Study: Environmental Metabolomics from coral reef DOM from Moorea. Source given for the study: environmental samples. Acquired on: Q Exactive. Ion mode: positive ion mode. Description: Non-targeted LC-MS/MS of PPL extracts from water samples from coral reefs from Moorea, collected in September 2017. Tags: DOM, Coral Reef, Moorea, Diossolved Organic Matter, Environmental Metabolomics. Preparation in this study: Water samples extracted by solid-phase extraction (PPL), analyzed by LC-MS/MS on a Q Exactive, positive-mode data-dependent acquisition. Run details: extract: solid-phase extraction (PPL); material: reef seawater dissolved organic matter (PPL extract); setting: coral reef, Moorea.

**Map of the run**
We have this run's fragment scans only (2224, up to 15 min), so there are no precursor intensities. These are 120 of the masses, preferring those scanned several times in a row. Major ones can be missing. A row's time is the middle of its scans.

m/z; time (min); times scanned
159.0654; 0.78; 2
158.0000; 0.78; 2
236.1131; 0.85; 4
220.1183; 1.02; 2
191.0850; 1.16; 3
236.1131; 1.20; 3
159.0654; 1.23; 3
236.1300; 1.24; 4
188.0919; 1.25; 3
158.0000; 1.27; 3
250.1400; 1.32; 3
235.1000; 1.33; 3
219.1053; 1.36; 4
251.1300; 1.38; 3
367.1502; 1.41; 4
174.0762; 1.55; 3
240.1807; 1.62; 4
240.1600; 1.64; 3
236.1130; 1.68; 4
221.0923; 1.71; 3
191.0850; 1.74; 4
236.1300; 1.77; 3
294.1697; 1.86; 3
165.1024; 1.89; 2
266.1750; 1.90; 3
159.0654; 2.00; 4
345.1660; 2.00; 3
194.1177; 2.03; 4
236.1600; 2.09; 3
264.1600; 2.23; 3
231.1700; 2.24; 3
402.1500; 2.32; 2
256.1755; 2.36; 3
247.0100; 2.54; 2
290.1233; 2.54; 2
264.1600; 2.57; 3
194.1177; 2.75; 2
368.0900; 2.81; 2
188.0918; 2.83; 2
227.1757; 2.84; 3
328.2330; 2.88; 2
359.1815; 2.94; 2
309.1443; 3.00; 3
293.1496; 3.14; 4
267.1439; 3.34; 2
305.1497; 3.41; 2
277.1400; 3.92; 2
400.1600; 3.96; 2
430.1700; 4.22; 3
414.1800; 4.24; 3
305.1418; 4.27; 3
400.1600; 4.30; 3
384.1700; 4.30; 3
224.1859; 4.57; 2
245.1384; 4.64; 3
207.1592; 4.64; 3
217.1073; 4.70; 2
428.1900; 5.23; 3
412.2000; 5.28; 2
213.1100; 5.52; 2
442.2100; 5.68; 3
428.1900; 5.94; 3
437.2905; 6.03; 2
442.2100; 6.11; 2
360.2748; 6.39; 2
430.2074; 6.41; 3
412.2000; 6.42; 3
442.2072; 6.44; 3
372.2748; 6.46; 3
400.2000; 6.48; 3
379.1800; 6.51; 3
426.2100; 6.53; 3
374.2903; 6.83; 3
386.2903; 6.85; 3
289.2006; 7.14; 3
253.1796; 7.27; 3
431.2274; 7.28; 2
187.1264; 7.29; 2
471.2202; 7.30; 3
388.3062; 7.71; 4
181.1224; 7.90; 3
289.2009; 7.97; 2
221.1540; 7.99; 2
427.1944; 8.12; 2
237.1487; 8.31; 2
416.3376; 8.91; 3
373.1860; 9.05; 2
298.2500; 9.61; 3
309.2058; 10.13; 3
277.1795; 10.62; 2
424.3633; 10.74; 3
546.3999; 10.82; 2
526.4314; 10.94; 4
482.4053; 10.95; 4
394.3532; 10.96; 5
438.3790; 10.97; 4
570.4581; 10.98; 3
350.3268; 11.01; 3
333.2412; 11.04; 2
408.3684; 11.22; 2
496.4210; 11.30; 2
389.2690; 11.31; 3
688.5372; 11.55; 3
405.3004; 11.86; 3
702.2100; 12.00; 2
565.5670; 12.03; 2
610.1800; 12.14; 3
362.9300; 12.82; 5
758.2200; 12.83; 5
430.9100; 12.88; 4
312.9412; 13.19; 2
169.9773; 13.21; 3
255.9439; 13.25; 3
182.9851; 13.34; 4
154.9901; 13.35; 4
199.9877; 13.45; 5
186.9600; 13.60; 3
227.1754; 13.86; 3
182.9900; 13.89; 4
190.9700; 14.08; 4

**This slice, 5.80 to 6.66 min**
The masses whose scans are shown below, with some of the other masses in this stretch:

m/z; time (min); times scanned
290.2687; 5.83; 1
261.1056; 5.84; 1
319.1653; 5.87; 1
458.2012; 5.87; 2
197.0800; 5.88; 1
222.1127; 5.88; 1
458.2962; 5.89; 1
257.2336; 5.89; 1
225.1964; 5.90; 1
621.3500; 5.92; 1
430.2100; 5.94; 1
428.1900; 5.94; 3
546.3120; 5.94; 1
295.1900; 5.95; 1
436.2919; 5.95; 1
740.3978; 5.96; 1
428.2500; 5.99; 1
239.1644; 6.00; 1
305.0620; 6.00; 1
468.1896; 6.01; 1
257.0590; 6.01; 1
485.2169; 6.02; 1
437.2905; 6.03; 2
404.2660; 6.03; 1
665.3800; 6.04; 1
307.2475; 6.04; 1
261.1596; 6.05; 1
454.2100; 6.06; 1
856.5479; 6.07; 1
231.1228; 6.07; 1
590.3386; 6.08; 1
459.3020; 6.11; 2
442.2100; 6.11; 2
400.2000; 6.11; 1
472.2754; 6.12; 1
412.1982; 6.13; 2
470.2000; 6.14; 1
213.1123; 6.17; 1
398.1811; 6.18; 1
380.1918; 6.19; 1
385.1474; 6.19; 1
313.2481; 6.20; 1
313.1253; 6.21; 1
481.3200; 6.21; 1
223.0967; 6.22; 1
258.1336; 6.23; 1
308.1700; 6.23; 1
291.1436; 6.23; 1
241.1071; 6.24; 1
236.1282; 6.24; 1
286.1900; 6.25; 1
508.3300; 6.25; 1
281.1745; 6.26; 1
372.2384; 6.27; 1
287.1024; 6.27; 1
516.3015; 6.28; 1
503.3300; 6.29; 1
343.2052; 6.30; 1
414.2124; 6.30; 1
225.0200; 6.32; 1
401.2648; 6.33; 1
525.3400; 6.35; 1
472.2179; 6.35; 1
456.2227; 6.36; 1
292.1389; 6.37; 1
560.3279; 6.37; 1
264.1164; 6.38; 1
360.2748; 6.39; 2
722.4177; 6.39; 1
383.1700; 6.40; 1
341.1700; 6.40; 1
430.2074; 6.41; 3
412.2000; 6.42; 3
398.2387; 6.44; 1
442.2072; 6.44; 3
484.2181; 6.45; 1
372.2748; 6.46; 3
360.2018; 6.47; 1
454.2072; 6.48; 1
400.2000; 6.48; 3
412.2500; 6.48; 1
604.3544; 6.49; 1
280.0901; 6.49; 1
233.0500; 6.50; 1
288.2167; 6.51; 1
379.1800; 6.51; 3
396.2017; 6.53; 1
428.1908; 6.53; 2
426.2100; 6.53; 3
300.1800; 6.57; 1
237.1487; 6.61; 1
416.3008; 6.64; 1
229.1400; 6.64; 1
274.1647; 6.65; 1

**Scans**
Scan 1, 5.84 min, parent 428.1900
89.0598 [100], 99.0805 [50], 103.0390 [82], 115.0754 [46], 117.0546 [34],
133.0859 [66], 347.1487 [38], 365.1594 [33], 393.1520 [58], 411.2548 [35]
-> Ion C20H30NO9+, likely [M+NH4]+ of C20H26O9; structure open.

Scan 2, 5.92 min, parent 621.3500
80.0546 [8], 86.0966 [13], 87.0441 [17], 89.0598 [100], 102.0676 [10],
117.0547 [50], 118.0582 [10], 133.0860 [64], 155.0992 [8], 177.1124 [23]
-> Small ions: 133.0860 C6H13O3+, 117.0547 C5H9O3+, 89.0598 C4H9O2+, 87.0441 C4H7O2+, 86.0966 C5H12N+. Often a marker: 133.0860 (polyethylene glycol unit), 89.0598 (polyethylene glycol unit); isomers are possible.

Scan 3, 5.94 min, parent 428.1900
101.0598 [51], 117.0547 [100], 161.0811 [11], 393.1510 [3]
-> Ion C20H30NO9+, likely [M+NH4]+ of C20H26O9; structure open. This scan alone may not settle the call.

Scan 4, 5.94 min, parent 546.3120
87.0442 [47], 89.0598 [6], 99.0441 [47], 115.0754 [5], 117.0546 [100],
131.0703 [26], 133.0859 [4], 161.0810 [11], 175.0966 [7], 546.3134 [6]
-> Ion C23H48NO13+, likely [M+NH4]+ of C23H44O13; structure open. Class: Carboxylic acids and derivatives.
Possible structures for C23H44O13 [M+NH4]+ (probability): COC(=O)CCOCCOCCOCCOCCOCCOCCOCCOCCOCCC(=O)O 0.18; COC(=O)CCOCCOCCOCCOCCOCCOCCOCCOCCOCC(=O)OC 0.06; other 0.76

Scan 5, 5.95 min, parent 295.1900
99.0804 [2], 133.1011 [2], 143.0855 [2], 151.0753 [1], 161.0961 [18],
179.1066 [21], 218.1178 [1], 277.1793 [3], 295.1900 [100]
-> Ion C17H27O4+, likely [M+H]+ of C17H26O4; structure open.

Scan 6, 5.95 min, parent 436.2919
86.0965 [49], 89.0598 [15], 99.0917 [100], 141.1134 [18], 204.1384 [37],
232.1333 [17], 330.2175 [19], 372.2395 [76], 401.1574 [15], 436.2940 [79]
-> Small ions: 141.1134 C6H13N4+, 99.0917 C5H11N2+, 89.0598 C4H9O2+, 86.0965 C5H12N+. Often a marker: 86.0965 (leucine or isoleucine immonium); isomers are possible. Formula candidates: C22H38N5O4+, score 0.27.

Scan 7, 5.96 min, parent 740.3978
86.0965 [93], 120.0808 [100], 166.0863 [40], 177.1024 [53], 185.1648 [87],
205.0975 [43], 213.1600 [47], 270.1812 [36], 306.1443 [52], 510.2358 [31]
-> Ion C37H54N7O9+, likely [M+H]+ of C37H53N7O9; structure open. Class: Polypeptides.

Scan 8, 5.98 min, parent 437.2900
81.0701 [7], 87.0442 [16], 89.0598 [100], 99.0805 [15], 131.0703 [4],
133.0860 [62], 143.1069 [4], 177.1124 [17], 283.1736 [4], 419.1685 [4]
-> Ion formula probably C25H41O6+. This scan alone may not settle the call.

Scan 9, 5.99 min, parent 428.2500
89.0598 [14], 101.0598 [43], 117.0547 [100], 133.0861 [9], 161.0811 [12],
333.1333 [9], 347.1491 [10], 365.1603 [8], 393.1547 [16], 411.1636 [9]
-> Ion C18H38NO10+, likely [M+NH4]+ of C18H34O10; structure open. This scan alone may not settle the call.

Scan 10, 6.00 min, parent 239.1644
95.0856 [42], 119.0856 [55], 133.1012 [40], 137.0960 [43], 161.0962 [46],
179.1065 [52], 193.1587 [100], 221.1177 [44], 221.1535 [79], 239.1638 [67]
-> Ion formula C14H23O3+; adduct and structure open.

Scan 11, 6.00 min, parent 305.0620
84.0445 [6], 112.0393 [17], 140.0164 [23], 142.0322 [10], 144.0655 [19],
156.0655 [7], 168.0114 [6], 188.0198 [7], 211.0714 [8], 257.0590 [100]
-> Ion formula C11H17N2O4S2+; adduct and structure open.

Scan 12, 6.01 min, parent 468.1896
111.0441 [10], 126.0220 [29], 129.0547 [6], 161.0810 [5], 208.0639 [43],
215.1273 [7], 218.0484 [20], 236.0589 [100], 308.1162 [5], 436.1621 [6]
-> Small ions: 161.0810 C7H13O4+, 129.0547 C6H9O3+, 111.0441 C6H7O2+. Formula candidates: C21H31N3O7P+, score 0.41.

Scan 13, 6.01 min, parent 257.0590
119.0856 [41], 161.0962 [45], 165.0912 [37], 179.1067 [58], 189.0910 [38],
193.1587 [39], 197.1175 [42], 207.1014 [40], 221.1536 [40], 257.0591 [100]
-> Small ions: 119.0856 C9H11+.

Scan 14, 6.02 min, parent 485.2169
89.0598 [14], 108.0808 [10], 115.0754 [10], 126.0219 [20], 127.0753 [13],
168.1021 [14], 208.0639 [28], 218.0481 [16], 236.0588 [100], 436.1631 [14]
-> Small ions: 127.0753 C7H11O2+, 115.0754 C6H11O2+, 108.0808 C7H10N+, 89.0598 C4H9O2+. Formula candidates: C28H29N4O4+, score 0.11.

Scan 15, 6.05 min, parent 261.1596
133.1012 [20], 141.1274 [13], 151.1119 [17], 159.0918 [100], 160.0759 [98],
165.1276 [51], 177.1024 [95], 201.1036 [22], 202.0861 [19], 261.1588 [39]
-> Ion formula C15H21N2O2+; adduct and structure open. Class: Indoles and derivatives.

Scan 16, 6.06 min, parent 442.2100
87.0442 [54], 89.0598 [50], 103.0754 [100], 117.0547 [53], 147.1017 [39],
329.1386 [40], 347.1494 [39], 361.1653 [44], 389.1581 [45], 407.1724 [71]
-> Neutral losses: H2O + NH3 to 407.1724. Small ions: 147.1017 C7H15O3+, 117.0547 C5H9O3+, 103.0754 C5H11O2+, 89.0598 C4H9O2+, 87.0442 C4H7O2+. Often a marker: 89.0598 (polyethylene glycol unit); isomers are possible.

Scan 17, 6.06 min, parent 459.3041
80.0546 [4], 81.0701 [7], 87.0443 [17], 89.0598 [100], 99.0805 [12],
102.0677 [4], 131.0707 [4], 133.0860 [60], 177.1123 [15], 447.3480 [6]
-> Small ions: 133.0860 C6H13O3+, 99.0805 C6H11O+, 89.0598 C4H9O2+, 87.0443 C4H7O2+, 81.0701 C6H9+. Often a marker: 133.0860 (polyethylene glycol unit), 89.0598 (polyethylene glycol unit); isomers are possible.

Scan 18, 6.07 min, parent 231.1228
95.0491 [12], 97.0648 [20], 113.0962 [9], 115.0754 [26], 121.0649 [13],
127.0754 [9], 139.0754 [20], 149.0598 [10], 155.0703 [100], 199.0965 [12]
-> Neutral losses: CH4O to 199.0965. Ion formula probably C11H19O5+.

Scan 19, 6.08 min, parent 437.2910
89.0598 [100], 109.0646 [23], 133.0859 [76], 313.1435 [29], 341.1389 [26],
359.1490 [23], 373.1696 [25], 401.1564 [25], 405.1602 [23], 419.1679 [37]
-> Small ions: 133.0859 C6H13O3+, 109.0646 C7H9O+, 89.0598 C4H9O2+. Often a marker: 133.0859 (polyethylene glycol unit), 89.0598 (polyethylene glycol unit); isomers are possible.

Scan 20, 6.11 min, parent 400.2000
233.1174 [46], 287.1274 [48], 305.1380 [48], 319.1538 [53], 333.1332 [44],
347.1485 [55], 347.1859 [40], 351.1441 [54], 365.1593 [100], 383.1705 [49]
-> No annotation.

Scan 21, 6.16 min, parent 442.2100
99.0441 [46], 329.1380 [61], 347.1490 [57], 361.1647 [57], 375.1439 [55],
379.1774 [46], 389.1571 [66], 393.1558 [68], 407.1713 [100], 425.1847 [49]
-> Neutral losses: NH3 to 425.1847. Small ions: 99.0441 C5H7O2+.

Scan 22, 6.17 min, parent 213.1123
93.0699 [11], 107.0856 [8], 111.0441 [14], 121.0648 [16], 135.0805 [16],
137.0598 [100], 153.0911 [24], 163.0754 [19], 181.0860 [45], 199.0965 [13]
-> Ion formula C11H17O4+; adduct and structure open.

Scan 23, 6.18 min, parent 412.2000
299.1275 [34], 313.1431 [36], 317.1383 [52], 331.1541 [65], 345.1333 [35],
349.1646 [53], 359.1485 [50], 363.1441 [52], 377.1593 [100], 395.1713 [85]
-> No confident match or formula.

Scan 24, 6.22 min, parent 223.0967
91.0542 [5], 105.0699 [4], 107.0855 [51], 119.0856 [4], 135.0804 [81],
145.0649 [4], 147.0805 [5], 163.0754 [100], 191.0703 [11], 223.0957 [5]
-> Ion formula C12H15O4+; adduct and structure open.

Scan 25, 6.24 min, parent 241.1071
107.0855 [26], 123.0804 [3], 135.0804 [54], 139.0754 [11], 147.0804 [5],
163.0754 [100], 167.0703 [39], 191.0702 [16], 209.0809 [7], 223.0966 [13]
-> Ion formula C12H17O5+; adduct and structure open. May be an in-source fragment.

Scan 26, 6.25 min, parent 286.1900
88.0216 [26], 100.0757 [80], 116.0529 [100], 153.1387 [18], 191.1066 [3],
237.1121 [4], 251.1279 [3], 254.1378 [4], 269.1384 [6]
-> Small ions: 153.1387 C9H17N2+, 100.0757 C5H10NO+.

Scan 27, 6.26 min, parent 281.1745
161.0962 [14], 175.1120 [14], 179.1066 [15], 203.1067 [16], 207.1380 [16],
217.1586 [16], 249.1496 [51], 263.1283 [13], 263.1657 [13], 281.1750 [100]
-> Ion C16H25O4+, likely [M+H]+ of C16H24O4; structure open.

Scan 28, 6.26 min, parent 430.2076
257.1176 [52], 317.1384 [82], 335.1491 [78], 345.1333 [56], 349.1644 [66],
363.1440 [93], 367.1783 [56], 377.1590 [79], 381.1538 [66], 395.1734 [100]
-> Ion C20H32NO9+, likely [M+NH4]+ of C20H28O9; structure open.

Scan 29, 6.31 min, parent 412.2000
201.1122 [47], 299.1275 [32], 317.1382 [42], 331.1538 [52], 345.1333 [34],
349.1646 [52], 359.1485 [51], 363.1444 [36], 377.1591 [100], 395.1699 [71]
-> Unknown.

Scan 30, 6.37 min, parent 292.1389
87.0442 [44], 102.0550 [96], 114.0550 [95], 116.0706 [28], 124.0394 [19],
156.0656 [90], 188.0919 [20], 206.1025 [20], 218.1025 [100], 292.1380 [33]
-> Ion formula C12H22NO7+; adduct and structure open.

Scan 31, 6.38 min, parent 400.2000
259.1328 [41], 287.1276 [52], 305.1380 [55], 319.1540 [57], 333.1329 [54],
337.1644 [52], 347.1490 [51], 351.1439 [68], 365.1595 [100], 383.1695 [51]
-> Unassigned.

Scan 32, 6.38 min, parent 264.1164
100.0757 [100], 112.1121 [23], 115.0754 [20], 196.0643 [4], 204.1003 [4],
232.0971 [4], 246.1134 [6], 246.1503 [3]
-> Small ions: 112.1121 C7H14N+, 100.0757 C5H10NO+.

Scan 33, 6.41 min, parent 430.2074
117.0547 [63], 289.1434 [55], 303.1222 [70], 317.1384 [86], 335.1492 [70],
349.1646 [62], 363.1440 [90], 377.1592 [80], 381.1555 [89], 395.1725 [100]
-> Ion C20H32NO9+, likely [M+NH4]+ of C20H28O9; structure open.

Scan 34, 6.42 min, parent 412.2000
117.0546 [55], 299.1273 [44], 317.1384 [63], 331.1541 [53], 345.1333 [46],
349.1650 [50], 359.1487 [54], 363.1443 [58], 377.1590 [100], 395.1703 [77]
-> Small ions: 117.0546 C5H9O3+.

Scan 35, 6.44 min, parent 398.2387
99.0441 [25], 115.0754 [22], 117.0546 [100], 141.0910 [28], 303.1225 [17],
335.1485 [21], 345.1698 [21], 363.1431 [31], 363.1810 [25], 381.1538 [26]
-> Ion C17H36NO9+, likely [M+NH4]+ of C17H32O9; structure open. Much of the strong signal is not assigned to this ion.

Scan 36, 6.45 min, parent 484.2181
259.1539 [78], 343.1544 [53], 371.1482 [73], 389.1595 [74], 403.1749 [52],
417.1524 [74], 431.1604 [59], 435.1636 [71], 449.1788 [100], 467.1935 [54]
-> Ion C23H34NO10+, likely [M+NH4]+ of C23H30O10; structure open.

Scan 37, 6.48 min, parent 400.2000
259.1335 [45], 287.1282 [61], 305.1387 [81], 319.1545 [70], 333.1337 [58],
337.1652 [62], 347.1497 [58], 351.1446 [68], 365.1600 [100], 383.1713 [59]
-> Not annotated.

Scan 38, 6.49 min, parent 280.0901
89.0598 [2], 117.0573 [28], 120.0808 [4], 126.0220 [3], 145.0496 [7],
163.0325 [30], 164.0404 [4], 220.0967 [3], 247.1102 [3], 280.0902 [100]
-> Ion C16H14N3S+, likely [M+H]+ of C16H13N3S; structure open. Class: Thioethers.

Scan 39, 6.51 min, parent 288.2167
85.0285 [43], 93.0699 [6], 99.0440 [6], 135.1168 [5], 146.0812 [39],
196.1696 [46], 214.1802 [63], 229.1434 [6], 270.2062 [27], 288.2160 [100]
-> Ion formula C15H30NO4+; adduct and structure open.

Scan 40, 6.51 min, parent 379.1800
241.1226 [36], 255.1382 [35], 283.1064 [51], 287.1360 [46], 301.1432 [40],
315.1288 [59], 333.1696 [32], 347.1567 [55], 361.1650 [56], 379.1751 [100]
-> Likely metal adduct ion.

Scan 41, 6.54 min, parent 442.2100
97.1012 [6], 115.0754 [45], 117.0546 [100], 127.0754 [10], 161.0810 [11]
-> Small ions: 161.0810 C7H13O4+, 127.0754 C7H11O2+, 117.0546 C5H9O3+, 115.0754 C6H11O2+, 97.1012 C7H13+. Formula candidates: C25H29N3NaO3+, score 0.08; C21H33ClN3O5+, score 0.08.

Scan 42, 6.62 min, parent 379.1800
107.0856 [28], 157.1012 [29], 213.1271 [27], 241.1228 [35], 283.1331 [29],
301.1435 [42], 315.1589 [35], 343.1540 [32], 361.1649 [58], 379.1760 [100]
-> Probably not a sample metabolite as such: calcium adduct ion, CaC16H34NO4Cl+.

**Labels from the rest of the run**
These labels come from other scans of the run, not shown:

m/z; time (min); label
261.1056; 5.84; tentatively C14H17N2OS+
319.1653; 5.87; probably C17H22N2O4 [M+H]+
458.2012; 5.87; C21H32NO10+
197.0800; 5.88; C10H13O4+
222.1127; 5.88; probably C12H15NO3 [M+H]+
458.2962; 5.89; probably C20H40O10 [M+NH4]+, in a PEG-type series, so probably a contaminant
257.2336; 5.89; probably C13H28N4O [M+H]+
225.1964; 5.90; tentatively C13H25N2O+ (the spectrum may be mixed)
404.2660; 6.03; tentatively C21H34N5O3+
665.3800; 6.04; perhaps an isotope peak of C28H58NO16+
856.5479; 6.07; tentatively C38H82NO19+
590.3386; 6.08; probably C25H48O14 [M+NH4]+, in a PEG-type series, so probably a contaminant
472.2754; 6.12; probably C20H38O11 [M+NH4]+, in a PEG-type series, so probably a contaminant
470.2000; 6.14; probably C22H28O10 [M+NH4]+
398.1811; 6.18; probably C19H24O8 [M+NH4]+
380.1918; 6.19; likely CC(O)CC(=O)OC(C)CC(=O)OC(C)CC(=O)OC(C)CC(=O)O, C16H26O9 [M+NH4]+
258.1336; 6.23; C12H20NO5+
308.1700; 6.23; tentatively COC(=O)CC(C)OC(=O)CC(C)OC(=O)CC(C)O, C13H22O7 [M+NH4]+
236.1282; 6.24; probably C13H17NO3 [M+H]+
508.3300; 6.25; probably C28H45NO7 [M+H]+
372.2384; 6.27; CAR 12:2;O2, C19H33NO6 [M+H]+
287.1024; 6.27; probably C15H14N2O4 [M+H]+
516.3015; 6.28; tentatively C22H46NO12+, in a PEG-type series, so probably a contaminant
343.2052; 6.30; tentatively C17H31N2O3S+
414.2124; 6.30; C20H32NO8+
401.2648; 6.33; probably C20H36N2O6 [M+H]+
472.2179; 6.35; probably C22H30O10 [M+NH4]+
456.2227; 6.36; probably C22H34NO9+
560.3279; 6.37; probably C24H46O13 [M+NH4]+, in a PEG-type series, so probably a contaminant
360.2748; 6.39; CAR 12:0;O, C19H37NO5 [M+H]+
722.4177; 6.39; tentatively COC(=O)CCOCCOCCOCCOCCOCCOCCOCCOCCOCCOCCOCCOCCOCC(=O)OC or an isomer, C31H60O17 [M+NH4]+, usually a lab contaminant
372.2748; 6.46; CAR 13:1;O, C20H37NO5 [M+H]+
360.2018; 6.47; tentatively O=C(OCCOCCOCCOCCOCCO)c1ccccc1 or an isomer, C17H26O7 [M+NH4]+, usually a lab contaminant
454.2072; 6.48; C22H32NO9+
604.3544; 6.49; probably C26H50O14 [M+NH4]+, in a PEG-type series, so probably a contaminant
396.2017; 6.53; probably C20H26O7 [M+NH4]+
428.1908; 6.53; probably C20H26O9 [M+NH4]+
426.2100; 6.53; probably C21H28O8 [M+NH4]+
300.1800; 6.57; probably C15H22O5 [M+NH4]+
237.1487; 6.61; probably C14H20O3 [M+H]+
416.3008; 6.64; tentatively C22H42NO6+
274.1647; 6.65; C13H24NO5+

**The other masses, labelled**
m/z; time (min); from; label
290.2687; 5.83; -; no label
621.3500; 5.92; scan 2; no label
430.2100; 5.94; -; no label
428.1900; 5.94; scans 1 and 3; probably C20H26O9 [M+NH4]+
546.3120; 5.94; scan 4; probably C23H44O13 [M+NH4]+, in a PEG-type series, so probably a contaminant
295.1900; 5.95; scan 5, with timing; probably C17H26O4 [M+H]+, though it may just be [M+K]+ of the molecule that gives 257.2336 (C13H28N4O)
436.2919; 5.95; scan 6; no label
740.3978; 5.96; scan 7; probably C37H53N7O9 [M+H]+
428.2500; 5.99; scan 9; probably C18H34O10 [M+NH4]+, in a PEG-type series, so probably a contaminant
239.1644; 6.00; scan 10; C14H23O3+
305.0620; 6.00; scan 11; C11H17N2O4S2+
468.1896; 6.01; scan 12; no label
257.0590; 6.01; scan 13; no label
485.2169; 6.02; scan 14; no label
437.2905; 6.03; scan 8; tentatively C25H41O6+
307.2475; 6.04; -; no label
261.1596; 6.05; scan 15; C15H21N2O2+
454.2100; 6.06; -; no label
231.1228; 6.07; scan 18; tentatively C11H19O5+
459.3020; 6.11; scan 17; no label
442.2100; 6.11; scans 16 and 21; no label
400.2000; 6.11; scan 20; no label
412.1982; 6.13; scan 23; no label
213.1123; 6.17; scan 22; C11H17O4+
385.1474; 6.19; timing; probably [M+Na]+ of the molecule that gives 380.1918 (C16H26O9)
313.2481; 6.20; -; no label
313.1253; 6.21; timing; probably [M+Na]+ of the molecule that gives 308.1700 (tentatively COC(=O)CC(C)OC(=O)CC(C)OC(=O)CC(C)O)
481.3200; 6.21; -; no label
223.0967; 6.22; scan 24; C12H15O4+
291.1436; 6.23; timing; probably [M+H]+ of the molecule that gives 308.1700 (tentatively COC(=O)CC(C)OC(=O)CC(C)OC(=O)CC(C)O)
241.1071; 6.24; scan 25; C12H17O5+
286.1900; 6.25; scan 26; no label
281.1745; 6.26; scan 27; probably C16H24O4 [M+H]+
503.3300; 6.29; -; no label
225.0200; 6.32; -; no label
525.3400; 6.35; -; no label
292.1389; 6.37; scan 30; C12H22NO7+
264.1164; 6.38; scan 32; no label
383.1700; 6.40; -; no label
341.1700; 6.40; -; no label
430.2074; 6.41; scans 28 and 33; probably C20H28O9 [M+NH4]+
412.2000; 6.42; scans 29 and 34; no label
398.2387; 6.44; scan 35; probably C17H32O9 [M+NH4]+ (the spectrum may be mixed), in a PEG-type series, so probably a contaminant
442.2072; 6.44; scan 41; no label
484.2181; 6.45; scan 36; probably C23H30O10 [M+NH4]+
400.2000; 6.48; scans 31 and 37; no label
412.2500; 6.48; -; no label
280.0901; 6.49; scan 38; probably C16H13N3S [M+H]+
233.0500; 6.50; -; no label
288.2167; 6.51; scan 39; C15H30NO4+
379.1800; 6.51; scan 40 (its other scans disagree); probably a metal adduct ion
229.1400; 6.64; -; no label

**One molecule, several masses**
- At 6.19 min, 2 masses probably come from one molecule, likely CC(O)CC(=O)OC(C)CC(=O)OC(C)CC(=O)OC(C)CC(=O)O (C16H26O9): 380.1918 [M+NH4]+ and 385.1474 [M+Na]+.
- At 6.23 min, 3 masses probably come from one molecule, tentatively COC(=O)CC(C)OC(=O)CC(C)OC(=O)CC(C)O (C13H22O7): 308.1700 [M+NH4]+, 291.1436 [M+H]+ and 313.1253 [M+Na]+.